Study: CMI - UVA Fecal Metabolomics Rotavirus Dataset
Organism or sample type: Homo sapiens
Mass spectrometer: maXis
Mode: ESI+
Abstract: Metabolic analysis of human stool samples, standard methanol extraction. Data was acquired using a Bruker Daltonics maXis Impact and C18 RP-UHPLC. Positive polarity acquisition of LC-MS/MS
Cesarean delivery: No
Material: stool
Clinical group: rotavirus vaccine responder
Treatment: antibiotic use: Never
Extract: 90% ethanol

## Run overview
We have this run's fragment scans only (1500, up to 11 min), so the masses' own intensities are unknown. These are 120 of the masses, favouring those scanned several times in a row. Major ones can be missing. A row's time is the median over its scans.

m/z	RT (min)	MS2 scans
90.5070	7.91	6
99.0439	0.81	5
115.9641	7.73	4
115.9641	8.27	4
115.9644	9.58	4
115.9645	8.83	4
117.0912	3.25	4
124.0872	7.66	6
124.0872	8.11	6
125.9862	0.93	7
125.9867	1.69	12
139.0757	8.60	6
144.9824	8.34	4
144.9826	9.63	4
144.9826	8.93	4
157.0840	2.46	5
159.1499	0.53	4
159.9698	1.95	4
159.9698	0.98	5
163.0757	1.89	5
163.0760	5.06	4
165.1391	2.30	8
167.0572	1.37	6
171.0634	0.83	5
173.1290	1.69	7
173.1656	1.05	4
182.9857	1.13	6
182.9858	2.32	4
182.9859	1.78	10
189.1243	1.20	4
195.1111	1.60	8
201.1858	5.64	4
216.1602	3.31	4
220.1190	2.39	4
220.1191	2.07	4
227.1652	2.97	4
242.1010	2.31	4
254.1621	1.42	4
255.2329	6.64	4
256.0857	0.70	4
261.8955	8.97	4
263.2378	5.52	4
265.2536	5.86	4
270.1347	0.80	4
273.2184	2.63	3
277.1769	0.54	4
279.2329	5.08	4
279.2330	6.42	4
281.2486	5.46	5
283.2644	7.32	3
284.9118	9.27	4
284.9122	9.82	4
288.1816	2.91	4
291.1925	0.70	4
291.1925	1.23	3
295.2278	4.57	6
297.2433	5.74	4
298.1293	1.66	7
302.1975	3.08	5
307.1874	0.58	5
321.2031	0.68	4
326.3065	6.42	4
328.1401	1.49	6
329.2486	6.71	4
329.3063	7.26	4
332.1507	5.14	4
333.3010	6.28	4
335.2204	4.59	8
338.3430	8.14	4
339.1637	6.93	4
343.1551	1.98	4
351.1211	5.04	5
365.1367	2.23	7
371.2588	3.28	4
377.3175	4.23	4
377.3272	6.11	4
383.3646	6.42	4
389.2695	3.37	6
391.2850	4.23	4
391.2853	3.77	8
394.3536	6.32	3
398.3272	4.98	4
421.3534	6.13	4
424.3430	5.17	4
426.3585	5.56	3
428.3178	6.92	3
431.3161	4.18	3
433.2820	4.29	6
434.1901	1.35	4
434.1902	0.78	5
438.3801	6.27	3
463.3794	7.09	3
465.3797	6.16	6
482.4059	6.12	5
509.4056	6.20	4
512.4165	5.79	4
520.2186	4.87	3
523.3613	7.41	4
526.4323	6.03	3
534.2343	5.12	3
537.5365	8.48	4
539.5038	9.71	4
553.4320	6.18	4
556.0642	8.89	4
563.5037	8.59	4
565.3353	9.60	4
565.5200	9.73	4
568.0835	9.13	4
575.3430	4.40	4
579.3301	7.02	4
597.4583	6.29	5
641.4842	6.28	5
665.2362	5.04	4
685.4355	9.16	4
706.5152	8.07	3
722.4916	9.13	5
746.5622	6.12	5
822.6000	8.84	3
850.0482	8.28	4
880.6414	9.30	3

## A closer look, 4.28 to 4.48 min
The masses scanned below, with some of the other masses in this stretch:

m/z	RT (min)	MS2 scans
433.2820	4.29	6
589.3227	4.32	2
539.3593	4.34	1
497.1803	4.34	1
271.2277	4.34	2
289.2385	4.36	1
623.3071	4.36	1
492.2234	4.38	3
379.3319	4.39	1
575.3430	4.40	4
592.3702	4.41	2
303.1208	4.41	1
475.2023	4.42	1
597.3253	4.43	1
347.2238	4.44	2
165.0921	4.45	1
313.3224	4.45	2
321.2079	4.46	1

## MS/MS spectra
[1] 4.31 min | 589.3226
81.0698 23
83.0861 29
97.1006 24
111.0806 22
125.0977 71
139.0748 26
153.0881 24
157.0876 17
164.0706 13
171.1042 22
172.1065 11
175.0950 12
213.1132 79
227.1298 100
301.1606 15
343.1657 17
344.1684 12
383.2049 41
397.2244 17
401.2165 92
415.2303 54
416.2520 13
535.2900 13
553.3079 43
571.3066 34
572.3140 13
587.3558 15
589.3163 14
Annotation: Ion formula probably C29H49O12+. This ion alone may not settle the call.

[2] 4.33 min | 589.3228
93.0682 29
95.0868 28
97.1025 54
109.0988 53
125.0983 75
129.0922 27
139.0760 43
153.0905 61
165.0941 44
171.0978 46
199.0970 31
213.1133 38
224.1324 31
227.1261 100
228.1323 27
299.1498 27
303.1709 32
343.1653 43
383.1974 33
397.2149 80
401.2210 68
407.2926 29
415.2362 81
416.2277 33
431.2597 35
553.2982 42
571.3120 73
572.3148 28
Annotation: Composition C29H49O12+; not identified further. A better scan would help confirm this.

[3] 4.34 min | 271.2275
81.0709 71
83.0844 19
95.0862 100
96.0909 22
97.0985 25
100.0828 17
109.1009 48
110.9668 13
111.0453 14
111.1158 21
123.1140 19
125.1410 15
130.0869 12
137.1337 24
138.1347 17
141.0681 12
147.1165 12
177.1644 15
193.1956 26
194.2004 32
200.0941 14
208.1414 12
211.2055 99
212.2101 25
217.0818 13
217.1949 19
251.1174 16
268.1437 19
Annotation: Composition C16H31O3+; not identified further.

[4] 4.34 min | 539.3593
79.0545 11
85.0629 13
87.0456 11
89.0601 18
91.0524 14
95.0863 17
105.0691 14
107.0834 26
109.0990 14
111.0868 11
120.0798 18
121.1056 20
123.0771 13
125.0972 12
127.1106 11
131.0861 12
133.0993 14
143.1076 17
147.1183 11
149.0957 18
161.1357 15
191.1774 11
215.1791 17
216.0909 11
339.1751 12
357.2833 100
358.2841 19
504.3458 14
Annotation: Low-mass fragments fit 143.1076 C8H15O2+, 131.0861 C10H11+, 125.0972 C8H13O+, 95.0863 C7H11+, 89.0601 C4H9O2+, 79.0545 C6H7+. Formula: undetermined. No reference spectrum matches.

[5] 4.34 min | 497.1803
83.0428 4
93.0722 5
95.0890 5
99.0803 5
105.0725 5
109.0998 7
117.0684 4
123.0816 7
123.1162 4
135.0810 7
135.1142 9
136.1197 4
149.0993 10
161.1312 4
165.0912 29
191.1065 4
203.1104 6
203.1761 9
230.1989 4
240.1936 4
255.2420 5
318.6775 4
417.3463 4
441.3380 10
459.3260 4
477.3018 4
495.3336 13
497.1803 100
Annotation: Ion formula probably C25H30NaO9+. A better scan would help confirm this.

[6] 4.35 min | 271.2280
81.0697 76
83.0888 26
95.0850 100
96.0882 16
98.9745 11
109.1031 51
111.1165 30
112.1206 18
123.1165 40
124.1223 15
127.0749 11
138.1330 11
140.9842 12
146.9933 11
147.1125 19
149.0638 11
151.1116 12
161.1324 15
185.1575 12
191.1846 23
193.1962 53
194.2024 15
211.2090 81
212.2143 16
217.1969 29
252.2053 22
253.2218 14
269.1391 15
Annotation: Composition C16H31O3+; not identified further. Much of the strong signal is not assigned to this ion.

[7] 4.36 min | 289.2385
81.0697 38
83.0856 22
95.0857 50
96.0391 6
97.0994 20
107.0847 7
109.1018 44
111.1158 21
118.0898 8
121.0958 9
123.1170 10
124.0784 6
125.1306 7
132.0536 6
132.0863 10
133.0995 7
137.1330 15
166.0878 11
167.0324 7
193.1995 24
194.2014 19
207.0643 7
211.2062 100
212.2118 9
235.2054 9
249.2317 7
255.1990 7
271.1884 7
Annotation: C16H33O4+; most likely C16H32O4 as [M+H]+. No structure assigned.
Peak assignments:
  235.2054 = C16H27O+ (loss of 3 H2O)
  211.2062 = C14H27O+ (loss of C2H6O3)
  137.1330 = C10H17+
  123.1170 = C9H15+
  109.1018 = C8H13+
  95.0857 = C7H11+
  83.0856 = C6H11+
  81.0697 = C6H9+

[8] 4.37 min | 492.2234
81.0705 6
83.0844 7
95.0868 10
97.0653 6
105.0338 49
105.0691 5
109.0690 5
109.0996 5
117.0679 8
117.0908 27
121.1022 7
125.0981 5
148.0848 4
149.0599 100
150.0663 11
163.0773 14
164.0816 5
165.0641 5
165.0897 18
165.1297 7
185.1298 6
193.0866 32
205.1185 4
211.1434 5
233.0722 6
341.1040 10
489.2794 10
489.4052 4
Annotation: C25H34NO9+; most likely C25H30O9 as [M+NH4]+. No structure assigned. A better scan would help confirm this.
Peak assignments:
  193.0866 = C11H13O3+
  149.0599 = C9H9O2+
  121.1022 = C9H13+
  117.0908 = C6H13O2+
  105.0338 = C7H5O+
  97.0653 = C6H9O+
  81.0705 = C6H9+

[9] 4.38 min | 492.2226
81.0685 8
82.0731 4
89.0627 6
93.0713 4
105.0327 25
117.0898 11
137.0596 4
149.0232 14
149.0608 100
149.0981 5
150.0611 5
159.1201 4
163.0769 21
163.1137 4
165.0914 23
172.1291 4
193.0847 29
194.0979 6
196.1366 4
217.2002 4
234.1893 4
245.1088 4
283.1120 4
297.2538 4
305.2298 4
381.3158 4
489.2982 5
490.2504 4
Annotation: C25H34NO9+; most likely C25H30O9 as [M+NH4]+. No structure assigned. A better scan would help confirm this.
Peak assignments:
  194.0979 = C14H12N+
  165.0914 = C10H13O2+
  149.0608 = C9H9O2+
  149.0232 = C8H5O3+

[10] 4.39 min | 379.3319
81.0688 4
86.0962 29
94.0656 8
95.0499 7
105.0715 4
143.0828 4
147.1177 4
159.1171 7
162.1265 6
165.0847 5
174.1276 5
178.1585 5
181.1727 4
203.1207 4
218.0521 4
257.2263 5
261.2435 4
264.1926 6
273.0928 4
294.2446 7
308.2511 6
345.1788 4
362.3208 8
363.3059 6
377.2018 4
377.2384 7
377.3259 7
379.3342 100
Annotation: Low-mass fragments fit 174.1276 C12H16N+, 159.1171 C12H15+, 147.1177 C11H15+, 95.0499 C6H7O+, 94.0656 C6H8N+, 86.0962 C5H12N+. Ranked ion formulas (unconfirmed): C23H43N2O2+, score 0.22. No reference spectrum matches.

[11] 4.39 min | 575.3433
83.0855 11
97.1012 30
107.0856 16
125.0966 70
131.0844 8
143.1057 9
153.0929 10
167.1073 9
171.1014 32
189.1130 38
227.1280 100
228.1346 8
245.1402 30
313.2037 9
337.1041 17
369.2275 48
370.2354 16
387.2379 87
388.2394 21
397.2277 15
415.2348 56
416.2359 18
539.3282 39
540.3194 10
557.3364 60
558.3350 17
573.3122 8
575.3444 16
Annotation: Ion formula probably C29H51O11+.
Peak assignments:
  575.3444 = precursor
  415.2348 = C21H35O8+
  387.2379 = C20H35O7+
  370.2354 = C20H34O6+•
  369.2275 = C20H33O6+
  227.1280 = C12H19O4+
  189.1130 = C9H17O4+
  171.1014 = C9H15O3+
  167.1073 = C10H15O2+
  125.0966 = C8H13O+
  107.0856 = C8H11+
  97.1012 = C7H13+
  83.0855 = C6H11+

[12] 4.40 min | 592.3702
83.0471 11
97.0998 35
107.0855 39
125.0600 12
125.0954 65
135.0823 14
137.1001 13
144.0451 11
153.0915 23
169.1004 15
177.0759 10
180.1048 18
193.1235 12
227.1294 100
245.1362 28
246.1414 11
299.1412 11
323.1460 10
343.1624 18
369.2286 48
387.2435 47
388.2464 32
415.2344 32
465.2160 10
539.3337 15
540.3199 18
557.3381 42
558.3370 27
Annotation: Ion formula probably C29H54NO11+.
Peak assignments:
  540.3199 = C28H46NO9+
  415.2344 = C21H35O8+
  369.2286 = C20H33O6+
  343.1624 = C13H27O10+
  227.1294 = C12H19O4+
  193.1235 = C12H17O2+
  177.0759 = C7H13O5+
  153.0915 = C9H13O2+
  125.0600 = C7H9O2+
  107.0855 = C8H11+

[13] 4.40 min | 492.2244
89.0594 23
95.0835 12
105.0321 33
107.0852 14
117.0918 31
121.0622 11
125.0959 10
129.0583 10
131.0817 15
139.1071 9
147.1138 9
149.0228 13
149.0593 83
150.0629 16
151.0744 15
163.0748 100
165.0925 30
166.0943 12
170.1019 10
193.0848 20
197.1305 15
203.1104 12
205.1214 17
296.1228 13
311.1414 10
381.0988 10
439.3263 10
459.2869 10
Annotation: Composition C25H34NO9+; not identified further. A better scan would help confirm this.

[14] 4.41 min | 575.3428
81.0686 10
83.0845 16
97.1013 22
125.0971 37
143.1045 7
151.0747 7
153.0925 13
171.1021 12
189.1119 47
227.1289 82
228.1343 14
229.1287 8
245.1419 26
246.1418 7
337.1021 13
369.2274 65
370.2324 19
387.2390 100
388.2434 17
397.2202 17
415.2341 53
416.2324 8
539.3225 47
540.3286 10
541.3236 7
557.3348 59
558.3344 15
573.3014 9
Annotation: Ion formula probably C29H51O11+.
Peak assignments:
  557.3348 = C29H49O10+ (loss of H2O)
  539.3225 = C29H47O9+ (loss of 2 H2O)
  415.2341 = C21H35O8+
  387.2390 = C20H35O7+
  369.2274 = C20H33O6+
  227.1289 = C12H19O4+
  189.1119 = C9H17O4+
  171.1021 = C9H15O3+
  125.0971 = C8H13O+
  97.1013 = C7H13+

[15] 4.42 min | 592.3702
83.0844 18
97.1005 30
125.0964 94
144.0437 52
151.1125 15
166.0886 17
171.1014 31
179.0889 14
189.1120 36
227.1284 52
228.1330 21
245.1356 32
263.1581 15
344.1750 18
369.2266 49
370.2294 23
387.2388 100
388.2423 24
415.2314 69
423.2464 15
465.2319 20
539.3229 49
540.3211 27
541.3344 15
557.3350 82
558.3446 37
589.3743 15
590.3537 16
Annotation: Ion formula probably C29H54NO11+.
Peak assignments:
  557.3350 = C29H49O10+ (loss of H2O + NH3)
  539.3229 = C29H47O9+ (loss of 2 H2O + NH3)
  387.2388 = C20H35O7+
  369.2266 = C20H33O6+
  227.1284 = C12H19O4+
  189.1120 = C9H17O4+
  171.1014 = C9H15O3+
  151.1125 = C10H15O+
  125.0964 = C8H13O+
  97.1005 = C7H13+

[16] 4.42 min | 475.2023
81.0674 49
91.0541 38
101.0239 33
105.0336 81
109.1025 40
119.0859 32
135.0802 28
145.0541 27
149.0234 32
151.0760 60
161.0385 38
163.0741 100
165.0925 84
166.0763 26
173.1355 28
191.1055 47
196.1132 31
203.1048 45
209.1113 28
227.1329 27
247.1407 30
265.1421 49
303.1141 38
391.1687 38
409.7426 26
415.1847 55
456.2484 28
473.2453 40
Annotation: Low-mass fragments fit 119.0859 C9H11+, 101.0239 C4H5O3+, 91.0541 C7H7+. Formula: undetermined. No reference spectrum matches.

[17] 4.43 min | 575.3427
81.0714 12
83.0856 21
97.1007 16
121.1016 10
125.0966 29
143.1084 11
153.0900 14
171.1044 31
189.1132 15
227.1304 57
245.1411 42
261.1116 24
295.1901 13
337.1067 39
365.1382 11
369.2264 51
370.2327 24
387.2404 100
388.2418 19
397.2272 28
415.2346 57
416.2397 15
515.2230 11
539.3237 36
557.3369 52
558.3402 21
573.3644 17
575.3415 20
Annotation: Composition C29H51O11+; not identified further. A better scan would help confirm this.

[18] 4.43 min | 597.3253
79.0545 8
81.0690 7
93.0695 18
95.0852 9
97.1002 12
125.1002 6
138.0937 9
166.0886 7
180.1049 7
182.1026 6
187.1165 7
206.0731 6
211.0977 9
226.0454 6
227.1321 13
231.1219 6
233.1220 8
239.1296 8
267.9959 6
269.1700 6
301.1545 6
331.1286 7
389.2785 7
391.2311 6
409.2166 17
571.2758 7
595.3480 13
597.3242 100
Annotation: Composition C29H50NaO11+; not identified further. A better scan would help confirm this.

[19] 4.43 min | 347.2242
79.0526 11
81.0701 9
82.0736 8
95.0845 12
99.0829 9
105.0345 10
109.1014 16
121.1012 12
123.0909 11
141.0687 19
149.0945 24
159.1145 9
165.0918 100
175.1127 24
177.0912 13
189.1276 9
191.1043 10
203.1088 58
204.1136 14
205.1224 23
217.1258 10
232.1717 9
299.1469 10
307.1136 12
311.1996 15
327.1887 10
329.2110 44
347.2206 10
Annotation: Ion formula probably C21H31O4+.
Peak assignments:
  347.2206 = precursor
  329.2110 = C21H29O3+ (loss of H2O)
  205.1224 = C13H17O2+
  189.1276 = C13H17O+
  177.0912 = C11H13O2+
  175.1127 = C12H15O+
  165.0918 = C10H13O2+
  121.1012 = C9H13+
  109.1014 = C8H13+
  105.0345 = C7H5O+
  81.0701 = C6H9+
Chance of each structure for C21H30O4 [M+H]+:
  CCOC(=O)C(C)=CCCC1(C)CCc2c(C)c(O)c(C)c(C)c2O1 (0.14)
  7'-carboxy-alpha-tocotrienol, CC(=CCCC1(C)CCc2c(C)c(O)c(C)c(C)c2O1)CCC(=O)O (0.11)
  other (0.75)

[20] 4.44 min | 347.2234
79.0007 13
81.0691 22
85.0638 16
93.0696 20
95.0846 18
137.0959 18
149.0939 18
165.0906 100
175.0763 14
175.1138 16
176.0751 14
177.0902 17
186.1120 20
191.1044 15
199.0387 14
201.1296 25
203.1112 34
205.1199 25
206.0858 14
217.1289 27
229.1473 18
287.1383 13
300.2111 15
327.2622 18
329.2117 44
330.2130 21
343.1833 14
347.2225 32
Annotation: Ion formula probably C21H31O4+.

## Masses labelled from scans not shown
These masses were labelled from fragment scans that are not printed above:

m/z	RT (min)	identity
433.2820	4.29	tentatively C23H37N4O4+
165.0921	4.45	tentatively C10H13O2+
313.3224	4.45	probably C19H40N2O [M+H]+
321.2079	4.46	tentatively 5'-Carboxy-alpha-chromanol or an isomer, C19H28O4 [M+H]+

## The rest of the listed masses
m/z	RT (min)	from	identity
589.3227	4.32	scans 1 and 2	tentatively C29H49O12+
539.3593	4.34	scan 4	no label
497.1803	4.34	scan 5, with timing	probably [M+Na]+ of the molecule that gives 492.2234 (C25H30O9)
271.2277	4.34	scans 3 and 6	probably C16H31O3+
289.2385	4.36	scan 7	probably C16H32O4 [M+H]+
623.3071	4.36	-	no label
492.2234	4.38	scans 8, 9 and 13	probably C25H30O9 [M+NH4]+
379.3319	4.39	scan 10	no label
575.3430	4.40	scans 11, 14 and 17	tentatively C29H51O11+
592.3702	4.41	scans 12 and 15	tentatively C29H54NO11+
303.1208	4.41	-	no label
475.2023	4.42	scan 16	no label
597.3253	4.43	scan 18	probably C29H50NaO11+
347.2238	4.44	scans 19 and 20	tentatively C21H31O4+

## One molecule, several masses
- At 4.38 min, 2 masses probably come from one molecule, C25H30O9: 492.2234 [M+NH4]+ and 497.1803 [M+Na]+.